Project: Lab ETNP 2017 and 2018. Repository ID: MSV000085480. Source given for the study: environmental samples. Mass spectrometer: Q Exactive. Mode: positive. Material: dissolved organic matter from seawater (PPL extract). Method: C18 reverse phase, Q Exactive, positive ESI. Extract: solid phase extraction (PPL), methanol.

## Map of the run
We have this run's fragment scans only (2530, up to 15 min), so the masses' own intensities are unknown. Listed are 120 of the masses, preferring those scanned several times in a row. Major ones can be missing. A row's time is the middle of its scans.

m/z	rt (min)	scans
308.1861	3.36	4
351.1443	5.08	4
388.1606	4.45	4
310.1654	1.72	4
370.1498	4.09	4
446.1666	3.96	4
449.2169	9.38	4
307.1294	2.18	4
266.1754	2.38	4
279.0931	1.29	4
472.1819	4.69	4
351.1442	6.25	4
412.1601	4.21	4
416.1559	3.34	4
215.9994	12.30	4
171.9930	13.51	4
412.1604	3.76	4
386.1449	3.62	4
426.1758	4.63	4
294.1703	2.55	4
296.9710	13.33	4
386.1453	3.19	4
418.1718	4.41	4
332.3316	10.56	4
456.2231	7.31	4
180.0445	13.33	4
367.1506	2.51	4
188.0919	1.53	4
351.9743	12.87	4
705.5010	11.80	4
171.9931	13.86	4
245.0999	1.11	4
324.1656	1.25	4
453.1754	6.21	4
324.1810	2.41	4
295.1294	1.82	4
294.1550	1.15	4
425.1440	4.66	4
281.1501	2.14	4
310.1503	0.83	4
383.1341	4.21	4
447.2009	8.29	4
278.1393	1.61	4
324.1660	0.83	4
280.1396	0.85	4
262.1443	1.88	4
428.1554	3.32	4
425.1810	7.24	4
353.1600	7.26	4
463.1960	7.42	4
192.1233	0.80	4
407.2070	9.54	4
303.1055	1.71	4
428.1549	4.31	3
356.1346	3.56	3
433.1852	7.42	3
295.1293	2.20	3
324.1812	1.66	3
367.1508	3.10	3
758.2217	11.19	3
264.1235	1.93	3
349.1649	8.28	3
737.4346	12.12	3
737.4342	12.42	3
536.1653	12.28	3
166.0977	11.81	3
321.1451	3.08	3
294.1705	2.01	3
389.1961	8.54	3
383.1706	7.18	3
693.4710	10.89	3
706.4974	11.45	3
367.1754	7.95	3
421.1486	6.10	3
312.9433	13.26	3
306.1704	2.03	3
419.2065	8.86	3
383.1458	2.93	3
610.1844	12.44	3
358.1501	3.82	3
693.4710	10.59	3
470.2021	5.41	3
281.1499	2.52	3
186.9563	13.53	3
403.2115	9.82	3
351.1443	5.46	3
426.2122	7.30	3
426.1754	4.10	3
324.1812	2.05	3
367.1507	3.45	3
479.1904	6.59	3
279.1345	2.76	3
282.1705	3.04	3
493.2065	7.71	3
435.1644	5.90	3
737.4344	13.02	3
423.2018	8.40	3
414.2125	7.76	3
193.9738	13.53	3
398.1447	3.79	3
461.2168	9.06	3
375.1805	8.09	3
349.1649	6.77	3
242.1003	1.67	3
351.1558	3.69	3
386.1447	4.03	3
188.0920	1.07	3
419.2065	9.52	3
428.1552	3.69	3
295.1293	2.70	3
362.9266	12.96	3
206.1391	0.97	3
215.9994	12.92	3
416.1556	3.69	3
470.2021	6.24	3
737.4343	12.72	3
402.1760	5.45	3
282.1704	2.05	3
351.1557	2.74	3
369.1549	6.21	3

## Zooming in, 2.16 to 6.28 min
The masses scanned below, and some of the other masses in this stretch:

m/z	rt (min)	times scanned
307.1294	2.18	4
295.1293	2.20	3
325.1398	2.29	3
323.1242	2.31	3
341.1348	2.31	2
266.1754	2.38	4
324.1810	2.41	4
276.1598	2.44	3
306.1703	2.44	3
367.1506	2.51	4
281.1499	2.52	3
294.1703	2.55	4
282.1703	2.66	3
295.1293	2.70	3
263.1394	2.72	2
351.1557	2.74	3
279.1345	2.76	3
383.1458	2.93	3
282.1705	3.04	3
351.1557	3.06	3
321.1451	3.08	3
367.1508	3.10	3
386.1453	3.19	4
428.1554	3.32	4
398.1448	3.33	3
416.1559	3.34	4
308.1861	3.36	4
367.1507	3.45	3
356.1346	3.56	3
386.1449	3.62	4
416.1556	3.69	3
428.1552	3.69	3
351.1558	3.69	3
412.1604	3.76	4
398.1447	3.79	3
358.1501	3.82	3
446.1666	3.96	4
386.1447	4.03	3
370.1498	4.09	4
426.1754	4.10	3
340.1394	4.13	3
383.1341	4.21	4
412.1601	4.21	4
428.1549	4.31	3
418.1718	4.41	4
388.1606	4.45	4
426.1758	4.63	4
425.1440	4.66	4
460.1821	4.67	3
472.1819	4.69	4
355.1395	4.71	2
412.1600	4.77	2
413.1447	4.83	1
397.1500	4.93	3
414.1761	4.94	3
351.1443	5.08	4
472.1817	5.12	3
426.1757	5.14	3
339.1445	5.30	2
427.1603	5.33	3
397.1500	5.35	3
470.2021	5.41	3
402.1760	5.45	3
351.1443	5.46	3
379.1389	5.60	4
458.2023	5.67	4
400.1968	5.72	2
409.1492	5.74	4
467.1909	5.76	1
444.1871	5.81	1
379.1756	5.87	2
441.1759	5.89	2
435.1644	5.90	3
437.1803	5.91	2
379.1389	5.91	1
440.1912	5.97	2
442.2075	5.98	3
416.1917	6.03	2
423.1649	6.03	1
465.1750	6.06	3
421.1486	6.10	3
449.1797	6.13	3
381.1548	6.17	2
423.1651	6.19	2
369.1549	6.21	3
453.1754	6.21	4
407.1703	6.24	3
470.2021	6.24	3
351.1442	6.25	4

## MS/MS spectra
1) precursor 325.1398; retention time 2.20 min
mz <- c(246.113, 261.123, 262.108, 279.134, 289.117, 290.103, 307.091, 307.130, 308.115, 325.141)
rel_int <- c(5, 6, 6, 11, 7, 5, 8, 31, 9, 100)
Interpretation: Likely formula C15H20N2O6 ([M+H]+, ion C15H21N2O6+).
Peak assignments:
- 246.113 = C14H16NO3+
- 262.108 = C14H16NO4+
- 279.134 = C14H19N2O4+
- 290.103 = C15H16NO5+
- 307.130 = C15H19N2O5+
- 325.141 = precursor

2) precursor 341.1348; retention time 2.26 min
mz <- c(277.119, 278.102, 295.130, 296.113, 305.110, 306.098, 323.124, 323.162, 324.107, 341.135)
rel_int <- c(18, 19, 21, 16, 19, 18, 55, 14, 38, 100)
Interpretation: Ion formula C15H21N2O7+; adduct and structure open.
Peak assignments:
- 277.119 = C14H17N2O4+
- 295.130 = C14H19N2O5+
- 296.113 = C14H18NO6+
- 306.098 = C15H16NO6+
- 323.124 = C15H19N2O6+
- 341.135 = precursor

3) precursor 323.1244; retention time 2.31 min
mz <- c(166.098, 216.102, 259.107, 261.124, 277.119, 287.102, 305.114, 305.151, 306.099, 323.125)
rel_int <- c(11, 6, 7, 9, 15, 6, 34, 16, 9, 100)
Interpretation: Ion formula C15H19N2O6+; adduct and structure open.
Peak assignments:
- 166.098 = C10H14O2+•
- 216.102 = C13H14NO2+
- 261.124 = C14H17N2O3+
- 277.119 = C14H17N2O4+
- 305.114 = C15H17N2O5+
- 306.099 = C15H16NO6+
- 323.125 = precursor

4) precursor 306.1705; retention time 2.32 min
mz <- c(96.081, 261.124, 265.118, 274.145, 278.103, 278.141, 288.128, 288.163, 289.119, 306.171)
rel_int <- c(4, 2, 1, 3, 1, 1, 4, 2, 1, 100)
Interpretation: Ion formula C17H24NO4+; adduct and structure open.
Peak assignments:
- 96.081 = C6H10N+
- 274.145 = C16H20NO3+
- 306.171 = precursor

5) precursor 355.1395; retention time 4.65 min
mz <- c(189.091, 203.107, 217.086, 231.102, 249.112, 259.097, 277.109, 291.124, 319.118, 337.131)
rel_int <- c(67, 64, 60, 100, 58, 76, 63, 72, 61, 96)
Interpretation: Likely formula C17H22O8 ([M+H]+, ion C17H23O8+).
Peak assignments:
- 189.091 = C12H13O2+
- 203.107 = C13H15O2+
- 217.086 = C13H13O3+
- 231.102 = C14H15O3+
- 249.112 = C14H17O4+
- 259.097 = C15H15O4+
- 291.124 = C16H19O5+
- 319.118 = C17H19O6+

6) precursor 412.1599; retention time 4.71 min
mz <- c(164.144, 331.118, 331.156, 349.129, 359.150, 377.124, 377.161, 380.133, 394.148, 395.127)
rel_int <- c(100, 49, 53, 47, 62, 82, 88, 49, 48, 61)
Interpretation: Ion formula C19H26NO9+; adduct and structure open. This ion alone may not settle the call.
Peak assignments:
- 164.144 = C11H18N+
- 331.118 = C18H19O6+
- 349.129 = C18H21O7+
- 377.124 = C19H21O8+

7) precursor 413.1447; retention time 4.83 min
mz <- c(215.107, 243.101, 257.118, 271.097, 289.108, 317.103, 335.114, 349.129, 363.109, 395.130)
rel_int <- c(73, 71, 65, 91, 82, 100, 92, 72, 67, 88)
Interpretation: Likely formula C19H24O10 ([M+H]+, ion C19H25O10+).
Peak assignments:
- 215.107 = C14H15O2+
- 243.101 = C15H15O3+
- 257.118 = C16H17O3+
- 271.097 = C16H15O4+
- 289.108 = C16H17O5+
- 317.103 = C17H17O6+
- 335.114 = C17H19O7+
- 349.129 = C18H21O7+

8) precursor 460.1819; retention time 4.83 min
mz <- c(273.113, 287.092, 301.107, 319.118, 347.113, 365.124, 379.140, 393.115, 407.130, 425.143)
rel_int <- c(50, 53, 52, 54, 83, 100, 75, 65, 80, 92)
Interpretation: Likely formula C20H26O11 ([M+NH4]+, ion C20H30NO11+).
Peak assignments:
- 301.107 = C17H17O5+
- 319.118 = C17H19O6+
- 347.113 = C18H19O7+
- 365.124 = C18H21O8+
- 379.140 = C19H23O8+

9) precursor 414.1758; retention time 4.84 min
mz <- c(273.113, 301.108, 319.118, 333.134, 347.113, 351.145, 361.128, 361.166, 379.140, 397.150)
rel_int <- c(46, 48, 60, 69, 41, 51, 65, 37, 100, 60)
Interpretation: Ion formula C19H28NO9+; adduct and structure open.
Peak assignments:
- 273.113 = C16H17O4+
- 301.108 = C17H17O5+
- 319.118 = C17H19O6+
- 333.134 = C18H21O6+
- 347.113 = C18H19O7+
- 351.145 = C18H23O7+
- 361.128 = C19H21O7+
- 379.140 = C19H23O8+
- 397.150 = C19H25O9+

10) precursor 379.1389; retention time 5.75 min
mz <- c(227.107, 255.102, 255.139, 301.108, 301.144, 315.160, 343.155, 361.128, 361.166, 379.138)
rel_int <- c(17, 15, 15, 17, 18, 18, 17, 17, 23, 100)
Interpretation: Ion formula probably C19H23O8+.
Peak assignments:
- 227.107 = C15H15O2+
- 255.102 = C16H15O3+
- 255.139 = C17H19O2+
- 301.108 = C17H17O5+
- 301.144 = C18H21O4+
- 361.128 = C19H21O7+
- 379.138 = precursor

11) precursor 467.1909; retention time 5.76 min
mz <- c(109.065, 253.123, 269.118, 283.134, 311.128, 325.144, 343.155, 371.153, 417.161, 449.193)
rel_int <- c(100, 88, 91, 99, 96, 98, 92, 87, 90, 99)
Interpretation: Ion formula probably C23H31O10+. This scan alone may not settle the call.
Peak assignments:
- 109.065 = C7H9O+
- 253.123 = C17H17O2+
- 269.118 = C17H17O3+
- 283.134 = C18H19O3+
- 325.144 = C20H21O4+
- 343.155 = C20H23O5+

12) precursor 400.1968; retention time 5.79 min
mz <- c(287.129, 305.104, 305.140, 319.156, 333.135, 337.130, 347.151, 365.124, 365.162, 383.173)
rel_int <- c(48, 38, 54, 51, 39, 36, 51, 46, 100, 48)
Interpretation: Likely formula C19H26O8 ([M+NH4]+, ion C19H30NO8+).

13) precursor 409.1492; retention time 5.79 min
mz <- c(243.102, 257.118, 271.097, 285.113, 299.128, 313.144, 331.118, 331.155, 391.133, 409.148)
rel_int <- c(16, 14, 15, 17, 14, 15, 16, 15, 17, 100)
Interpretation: Likely formula C20H24O9 ([M+H]+, ion C20H25O9+).
Peak assignments:
- 243.102 = C15H15O3+
- 257.118 = C16H17O3+
- 271.097 = C16H15O4+
- 285.113 = C17H17O4+
- 299.128 = C18H19O4+
- 313.144 = C19H21O4+
- 331.118 = C18H19O6+
- 331.155 = C19H23O5+
- 409.148 = precursor

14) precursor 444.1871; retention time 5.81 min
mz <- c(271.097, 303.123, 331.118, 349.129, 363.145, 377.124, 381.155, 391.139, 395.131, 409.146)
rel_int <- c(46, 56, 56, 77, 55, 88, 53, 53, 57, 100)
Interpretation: Likely formula C20H26O10 ([M+NH4]+, ion C20H30NO10+).
Peak assignments:
- 303.123 = C17H19O5+
- 331.118 = C18H19O6+
- 349.129 = C18H21O7+
- 363.145 = C19H23O7+
- 377.124 = C19H21O8+
- 381.155 = C19H25O8+
- 391.139 = C20H23O8+

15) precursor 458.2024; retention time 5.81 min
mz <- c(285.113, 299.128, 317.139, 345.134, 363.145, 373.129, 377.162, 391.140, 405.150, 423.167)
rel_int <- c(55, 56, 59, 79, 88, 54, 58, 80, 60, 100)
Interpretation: Likely formula C21H28O10 ([M+NH4]+, ion C21H32NO10+).
Peak assignments:
- 299.128 = C18H19O4+
- 317.139 = C18H21O5+
- 345.134 = C19H21O6+
- 363.145 = C19H23O7+
- 373.129 = C20H21O7+
- 391.140 = C20H23O8+

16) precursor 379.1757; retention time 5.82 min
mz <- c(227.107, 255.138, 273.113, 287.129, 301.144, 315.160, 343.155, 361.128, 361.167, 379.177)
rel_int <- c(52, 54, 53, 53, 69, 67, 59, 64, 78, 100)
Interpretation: Likely formula C20H26O7 ([M+H]+, ion C20H27O7+).
Peak assignments:
- 227.107 = C15H15O2+
- 255.138 = C17H19O2+
- 273.113 = C16H17O4+
- 287.129 = C17H19O4+
- 301.144 = C18H21O4+
- 315.160 = C19H23O4+
- 343.155 = C20H23O5+
- 379.177 = precursor

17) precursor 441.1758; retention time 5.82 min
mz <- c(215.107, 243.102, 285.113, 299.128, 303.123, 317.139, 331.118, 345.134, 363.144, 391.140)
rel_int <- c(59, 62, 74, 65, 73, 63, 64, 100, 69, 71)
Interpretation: Likely formula C21H28O10 ([M+H]+, ion C21H29O10+).
Peak assignments:
- 215.107 = C14H15O2+
- 243.102 = C15H15O3+
- 299.128 = C18H19O4+
- 303.123 = C17H19O5+
- 317.139 = C18H21O5+
- 331.118 = C18H19O6+
- 345.134 = C19H21O6+
- 363.144 = C19H23O7+
- 391.140 = C20H23O8+

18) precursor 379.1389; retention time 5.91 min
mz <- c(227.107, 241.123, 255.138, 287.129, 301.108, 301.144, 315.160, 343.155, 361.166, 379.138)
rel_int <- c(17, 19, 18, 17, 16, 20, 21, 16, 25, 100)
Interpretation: Ion formula probably C19H23O8+.
Peak assignments:
- 227.107 = C15H15O2+
- 241.123 = C16H17O2+
- 255.138 = C17H19O2+
- 287.129 = C17H19O4+
- 301.108 = C17H17O5+
- 301.144 = C18H21O4+
- 379.138 = precursor

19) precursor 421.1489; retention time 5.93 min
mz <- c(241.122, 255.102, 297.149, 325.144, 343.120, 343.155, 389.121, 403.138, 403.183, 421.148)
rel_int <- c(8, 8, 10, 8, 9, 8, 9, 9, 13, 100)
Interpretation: Ion formula C21H25O9+; adduct and structure open. This scan alone may not settle the call.
Peak assignments:
- 241.122 = C16H17O2+
- 255.102 = C16H15O3+
- 297.149 = C19H21O3+
- 325.144 = C20H21O4+
- 343.155 = C20H23O5+
- 421.148 = precursor

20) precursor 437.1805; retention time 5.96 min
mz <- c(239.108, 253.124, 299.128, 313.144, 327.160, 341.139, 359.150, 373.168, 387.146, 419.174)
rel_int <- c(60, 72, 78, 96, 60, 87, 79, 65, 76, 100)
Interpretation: Likely formula C22H28O9 ([M+H]+, ion C22H29O9+).
Peak assignments:
- 239.108 = C16H15O2+
- 299.128 = C18H19O4+
- 313.144 = C19H21O4+
- 327.160 = C20H23O4+
- 341.139 = C20H21O5+
- 359.150 = C20H23O6+

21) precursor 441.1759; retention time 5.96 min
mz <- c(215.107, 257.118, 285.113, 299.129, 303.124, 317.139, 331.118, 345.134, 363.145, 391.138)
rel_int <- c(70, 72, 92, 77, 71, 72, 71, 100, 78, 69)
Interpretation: Likely formula C21H28O10 ([M+H]+, ion C21H29O10+).
Peak assignments:
- 215.107 = C14H15O2+
- 257.118 = C16H17O3+
- 299.129 = C18H19O4+
- 303.124 = C17H19O5+
- 317.139 = C18H21O5+
- 331.118 = C18H19O6+
- 345.134 = C19H21O6+
- 363.145 = C19H23O7+

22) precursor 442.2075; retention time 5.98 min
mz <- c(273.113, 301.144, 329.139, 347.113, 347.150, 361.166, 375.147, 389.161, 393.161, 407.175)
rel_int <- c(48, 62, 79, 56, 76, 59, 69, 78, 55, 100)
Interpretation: Likely formula C21H28O9 ([M+NH4]+, ion C21H32NO9+).
Peak assignments:
- 301.144 = C18H21O4+
- 329.139 = C19H21O5+
- 347.113 = C18H19O7+
- 347.150 = C19H23O6+
- 361.166 = C20H25O6+
- 389.161 = C21H25O7+

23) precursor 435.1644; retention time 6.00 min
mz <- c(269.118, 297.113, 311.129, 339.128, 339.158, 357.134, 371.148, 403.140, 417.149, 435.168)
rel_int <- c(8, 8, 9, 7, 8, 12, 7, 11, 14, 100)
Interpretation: Reads as metal adduct ion.

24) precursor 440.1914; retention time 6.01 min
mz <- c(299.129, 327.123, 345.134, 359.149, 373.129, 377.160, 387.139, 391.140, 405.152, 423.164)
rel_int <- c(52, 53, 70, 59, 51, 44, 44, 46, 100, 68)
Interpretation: Likely formula C21H26O9 ([M+NH4]+, ion C21H30NO9+).
Peak assignments:
- 299.129 = C18H19O4+
- 327.123 = C19H19O5+
- 345.134 = C19H21O6+
- 359.149 = C20H23O6+
- 373.129 = C20H21O7+
- 377.160 = C20H25O7+
- 391.140 = C20H23O8+

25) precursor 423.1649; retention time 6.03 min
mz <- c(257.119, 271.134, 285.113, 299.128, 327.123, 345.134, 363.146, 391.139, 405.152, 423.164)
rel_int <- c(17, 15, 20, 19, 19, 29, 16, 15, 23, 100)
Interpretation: Likely formula C21H26O9 ([M+H]+, ion C21H27O9+).
Peak assignments:
- 257.119 = C16H17O3+
- 271.134 = C17H19O3+
- 285.113 = C17H17O4+
- 299.128 = C18H19O4+
- 327.123 = C19H19O5+
- 345.134 = C19H21O6+
- 363.146 = C19H23O7+
- 391.139 = C20H23O8+
- 423.164 = precursor

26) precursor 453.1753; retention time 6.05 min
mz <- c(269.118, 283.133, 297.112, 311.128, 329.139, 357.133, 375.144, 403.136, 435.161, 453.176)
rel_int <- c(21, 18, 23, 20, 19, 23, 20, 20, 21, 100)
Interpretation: Likely formula C22H28O10 ([M+H]+, ion C22H29O10+).
Peak assignments:
- 269.118 = C17H17O3+
- 283.133 = C18H19O3+
- 311.128 = C19H19O4+
- 329.139 = C19H21O5+
- 357.133 = C20H21O6+
- 375.144 = C20H23O7+
- 453.176 = precursor

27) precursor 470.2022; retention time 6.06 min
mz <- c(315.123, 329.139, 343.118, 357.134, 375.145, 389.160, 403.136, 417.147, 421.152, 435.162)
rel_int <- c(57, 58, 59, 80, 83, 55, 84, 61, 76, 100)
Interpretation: Comes out with scan 26, and the two masses fit one molecule, C22H28O10, as [M+H]+ there and [M+NH4]+ here. So this ion is probably C22H32NO10+.
Peak assignments:
- 329.139 = C19H21O5+
- 343.118 = C19H19O6+
- 357.134 = C20H21O6+
- 375.145 = C20H23O7+
- 389.160 = C21H25O7+

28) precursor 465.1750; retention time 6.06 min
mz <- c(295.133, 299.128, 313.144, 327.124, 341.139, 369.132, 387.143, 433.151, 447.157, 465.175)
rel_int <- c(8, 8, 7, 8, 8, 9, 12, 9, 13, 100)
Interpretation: Ion formula probably C23H29O10+. This scan alone may not settle the call.
Peak assignments:
- 295.133 = C19H19O3+
- 299.128 = C18H19O4+
- 313.144 = C19H21O4+
- 327.124 = C19H19O5+
- 341.139 = C20H21O5+
- 387.143 = C21H23O7+
- 433.151 = C22H25O9+
- 465.175 = precursor

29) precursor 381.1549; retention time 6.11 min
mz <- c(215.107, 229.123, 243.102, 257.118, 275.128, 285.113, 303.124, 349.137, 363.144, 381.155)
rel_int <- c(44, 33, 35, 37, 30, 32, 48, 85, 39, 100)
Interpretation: Likely formula C19H24O8 ([M+H]+, ion C19H25O8+).
Peak assignments:
- 215.107 = C14H15O2+
- 229.123 = C15H17O2+
- 243.102 = C15H15O3+
- 257.118 = C16H17O3+
- 275.128 = C16H19O4+
- 285.113 = C17H17O4+
- 303.124 = C17H19O5+
- 363.144 = C19H23O7+
- 381.155 = precursor

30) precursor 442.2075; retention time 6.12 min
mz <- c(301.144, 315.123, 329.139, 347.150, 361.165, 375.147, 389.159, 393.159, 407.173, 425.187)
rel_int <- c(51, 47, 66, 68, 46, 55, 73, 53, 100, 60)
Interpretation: Likely formula C21H28O9 ([M+NH4]+, ion C21H32NO9+).
Peak assignments:
- 301.144 = C18H21O4+
- 315.123 = C18H19O5+
- 329.139 = C19H21O5+
- 347.150 = C19H23O6+
- 361.165 = C20H25O6+
- 389.159 = C21H25O7+

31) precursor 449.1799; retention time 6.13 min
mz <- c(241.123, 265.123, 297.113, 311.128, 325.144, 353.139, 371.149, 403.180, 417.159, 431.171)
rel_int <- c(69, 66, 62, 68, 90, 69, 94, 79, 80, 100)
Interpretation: Reads as metal adduct ion.

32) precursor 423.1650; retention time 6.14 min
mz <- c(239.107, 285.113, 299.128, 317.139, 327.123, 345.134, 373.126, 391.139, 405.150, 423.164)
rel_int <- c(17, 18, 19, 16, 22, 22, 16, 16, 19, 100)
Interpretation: Likely formula C21H26O9 ([M+H]+, ion C21H27O9+).
Peak assignments:
- 239.107 = C16H15O2+
- 285.113 = C17H17O4+
- 299.128 = C18H19O4+
- 317.139 = C18H21O5+
- 327.123 = C19H19O5+
- 345.134 = C19H21O6+
- 391.139 = C20H23O8+
- 423.164 = precursor

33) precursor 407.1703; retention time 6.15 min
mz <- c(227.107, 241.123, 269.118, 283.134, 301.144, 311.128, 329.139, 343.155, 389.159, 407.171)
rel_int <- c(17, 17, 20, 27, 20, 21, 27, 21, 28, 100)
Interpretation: Likely formula C21H26O8 ([M+H]+, ion C21H27O8+).
Peak assignments:
- 227.107 = C15H15O2+
- 241.123 = C16H17O2+
- 269.118 = C17H17O3+
- 283.134 = C18H19O3+
- 301.144 = C18H21O4+
- 311.128 = C19H19O4+
- 329.139 = C19H21O5+
- 343.155 = C20H23O5+
- 407.171 = precursor

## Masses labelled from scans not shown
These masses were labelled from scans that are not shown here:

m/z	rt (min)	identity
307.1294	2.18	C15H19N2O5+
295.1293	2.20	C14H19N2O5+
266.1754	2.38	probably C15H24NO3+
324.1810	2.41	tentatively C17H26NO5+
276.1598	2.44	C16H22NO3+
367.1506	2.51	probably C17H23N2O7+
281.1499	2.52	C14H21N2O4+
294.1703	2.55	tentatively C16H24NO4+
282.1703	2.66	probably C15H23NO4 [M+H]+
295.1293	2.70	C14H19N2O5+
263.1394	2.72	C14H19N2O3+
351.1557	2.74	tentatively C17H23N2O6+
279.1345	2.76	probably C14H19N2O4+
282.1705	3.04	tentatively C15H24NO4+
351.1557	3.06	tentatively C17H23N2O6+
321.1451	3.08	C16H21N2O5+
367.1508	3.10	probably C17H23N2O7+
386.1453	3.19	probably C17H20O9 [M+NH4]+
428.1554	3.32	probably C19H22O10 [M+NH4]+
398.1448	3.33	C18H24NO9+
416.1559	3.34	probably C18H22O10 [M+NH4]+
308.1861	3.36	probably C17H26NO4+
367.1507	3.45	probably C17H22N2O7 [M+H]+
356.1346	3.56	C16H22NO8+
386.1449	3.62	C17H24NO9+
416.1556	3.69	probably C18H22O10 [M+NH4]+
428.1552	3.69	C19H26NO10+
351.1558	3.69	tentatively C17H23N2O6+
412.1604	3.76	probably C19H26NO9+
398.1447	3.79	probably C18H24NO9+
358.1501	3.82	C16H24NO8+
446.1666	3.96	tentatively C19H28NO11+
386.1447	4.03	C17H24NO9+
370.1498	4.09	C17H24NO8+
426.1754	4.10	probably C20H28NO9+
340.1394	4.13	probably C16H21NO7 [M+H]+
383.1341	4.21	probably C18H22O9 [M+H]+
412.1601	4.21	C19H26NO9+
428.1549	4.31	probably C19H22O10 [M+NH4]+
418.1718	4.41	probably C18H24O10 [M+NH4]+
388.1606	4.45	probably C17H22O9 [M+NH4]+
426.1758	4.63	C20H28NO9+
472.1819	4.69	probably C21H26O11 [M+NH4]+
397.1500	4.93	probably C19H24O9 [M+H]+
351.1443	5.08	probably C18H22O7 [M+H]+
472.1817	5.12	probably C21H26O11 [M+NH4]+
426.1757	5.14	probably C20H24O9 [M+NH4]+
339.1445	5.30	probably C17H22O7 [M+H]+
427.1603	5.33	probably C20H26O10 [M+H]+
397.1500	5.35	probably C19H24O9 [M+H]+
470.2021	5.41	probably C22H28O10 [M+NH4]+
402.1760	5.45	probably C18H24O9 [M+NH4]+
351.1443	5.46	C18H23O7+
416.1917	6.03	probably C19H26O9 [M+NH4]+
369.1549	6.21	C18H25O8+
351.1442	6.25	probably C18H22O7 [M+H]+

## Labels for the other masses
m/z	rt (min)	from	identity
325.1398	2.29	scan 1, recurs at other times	probably C15H20N2O6 [M+H]+ (perhaps background, or a peak's tail)
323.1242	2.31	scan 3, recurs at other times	C15H19N2O6+ (perhaps background, or a peak's tail)
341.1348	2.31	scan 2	C15H21N2O7+
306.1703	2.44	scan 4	C17H24NO4+
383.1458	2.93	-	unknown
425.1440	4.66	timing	probably [M+H-H2O]+ of the molecule that gives 460.1821 (C20H26O11)
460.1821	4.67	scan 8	probably C20H26O11 [M+NH4]+
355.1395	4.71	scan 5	probably C17H22O8 [M+H]+
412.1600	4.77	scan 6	probably C19H26NO9+
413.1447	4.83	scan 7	probably C19H24O10 [M+H]+
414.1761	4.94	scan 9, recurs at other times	C19H28NO9+ (perhaps background, or a peak's tail)
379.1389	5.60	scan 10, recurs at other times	tentatively C19H23O8+ (perhaps background, or a peak's tail)
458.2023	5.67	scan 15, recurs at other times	probably C21H28O10 [M+NH4]+ (perhaps background, or a peak's tail)
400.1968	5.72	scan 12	probably C19H26O8 [M+NH4]+
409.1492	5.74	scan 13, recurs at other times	probably C20H24O9 [M+H]+ (perhaps background, or a peak's tail)
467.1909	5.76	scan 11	tentatively C23H31O10+
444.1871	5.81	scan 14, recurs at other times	probably C20H26O10 [M+NH4]+ (perhaps background, or a peak's tail)
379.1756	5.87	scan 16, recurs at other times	probably C20H26O7 [M+H]+ (perhaps background, or a peak's tail)
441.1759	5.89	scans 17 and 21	probably C21H28O10 [M+H]+
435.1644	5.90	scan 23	probably a metal adduct ion
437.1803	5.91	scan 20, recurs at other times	probably C22H28O9 [M+H]+ (perhaps background, or a peak's tail)
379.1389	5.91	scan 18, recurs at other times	tentatively C19H23O8+ (perhaps background, or a peak's tail)
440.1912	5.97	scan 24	probably C21H26O9 [M+NH4]+
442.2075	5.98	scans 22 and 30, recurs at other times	probably C21H28O9 [M+NH4]+ (perhaps background, or a peak's tail)
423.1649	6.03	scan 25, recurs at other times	probably C21H26O9 [M+H]+ (perhaps background, or a peak's tail)
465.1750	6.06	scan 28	tentatively C23H29O10+
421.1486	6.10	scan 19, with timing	probably C21H25O9+, though it may just be [M+Na]+ of the molecule that gives 416.1917 (C19H26O9)
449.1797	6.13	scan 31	probably a metal adduct ion
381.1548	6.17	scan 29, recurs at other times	probably C19H24O8 [M+H]+ (perhaps background, or a peak's tail)
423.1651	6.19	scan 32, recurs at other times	probably C21H26O9 [M+H]+ (perhaps background, or a peak's tail)
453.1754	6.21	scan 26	probably C22H28O10 [M+H]+
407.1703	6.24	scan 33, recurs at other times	probably C21H26O8 [M+H]+ (perhaps background, or a peak's tail)
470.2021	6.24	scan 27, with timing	probably [M+NH4]+ of the molecule that gives 453.1754 (C22H28O10)

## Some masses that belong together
- At 4.67 min, 2 masses probably come from one molecule, C20H26O11: 460.1821 [M+NH4]+ and 425.1440 [M+H-H2O]+.
- At 6.21 min, 2 masses probably come from one molecule, C22H28O10: 453.1754 [M+H]+ and 470.2021 [M+NH4]+.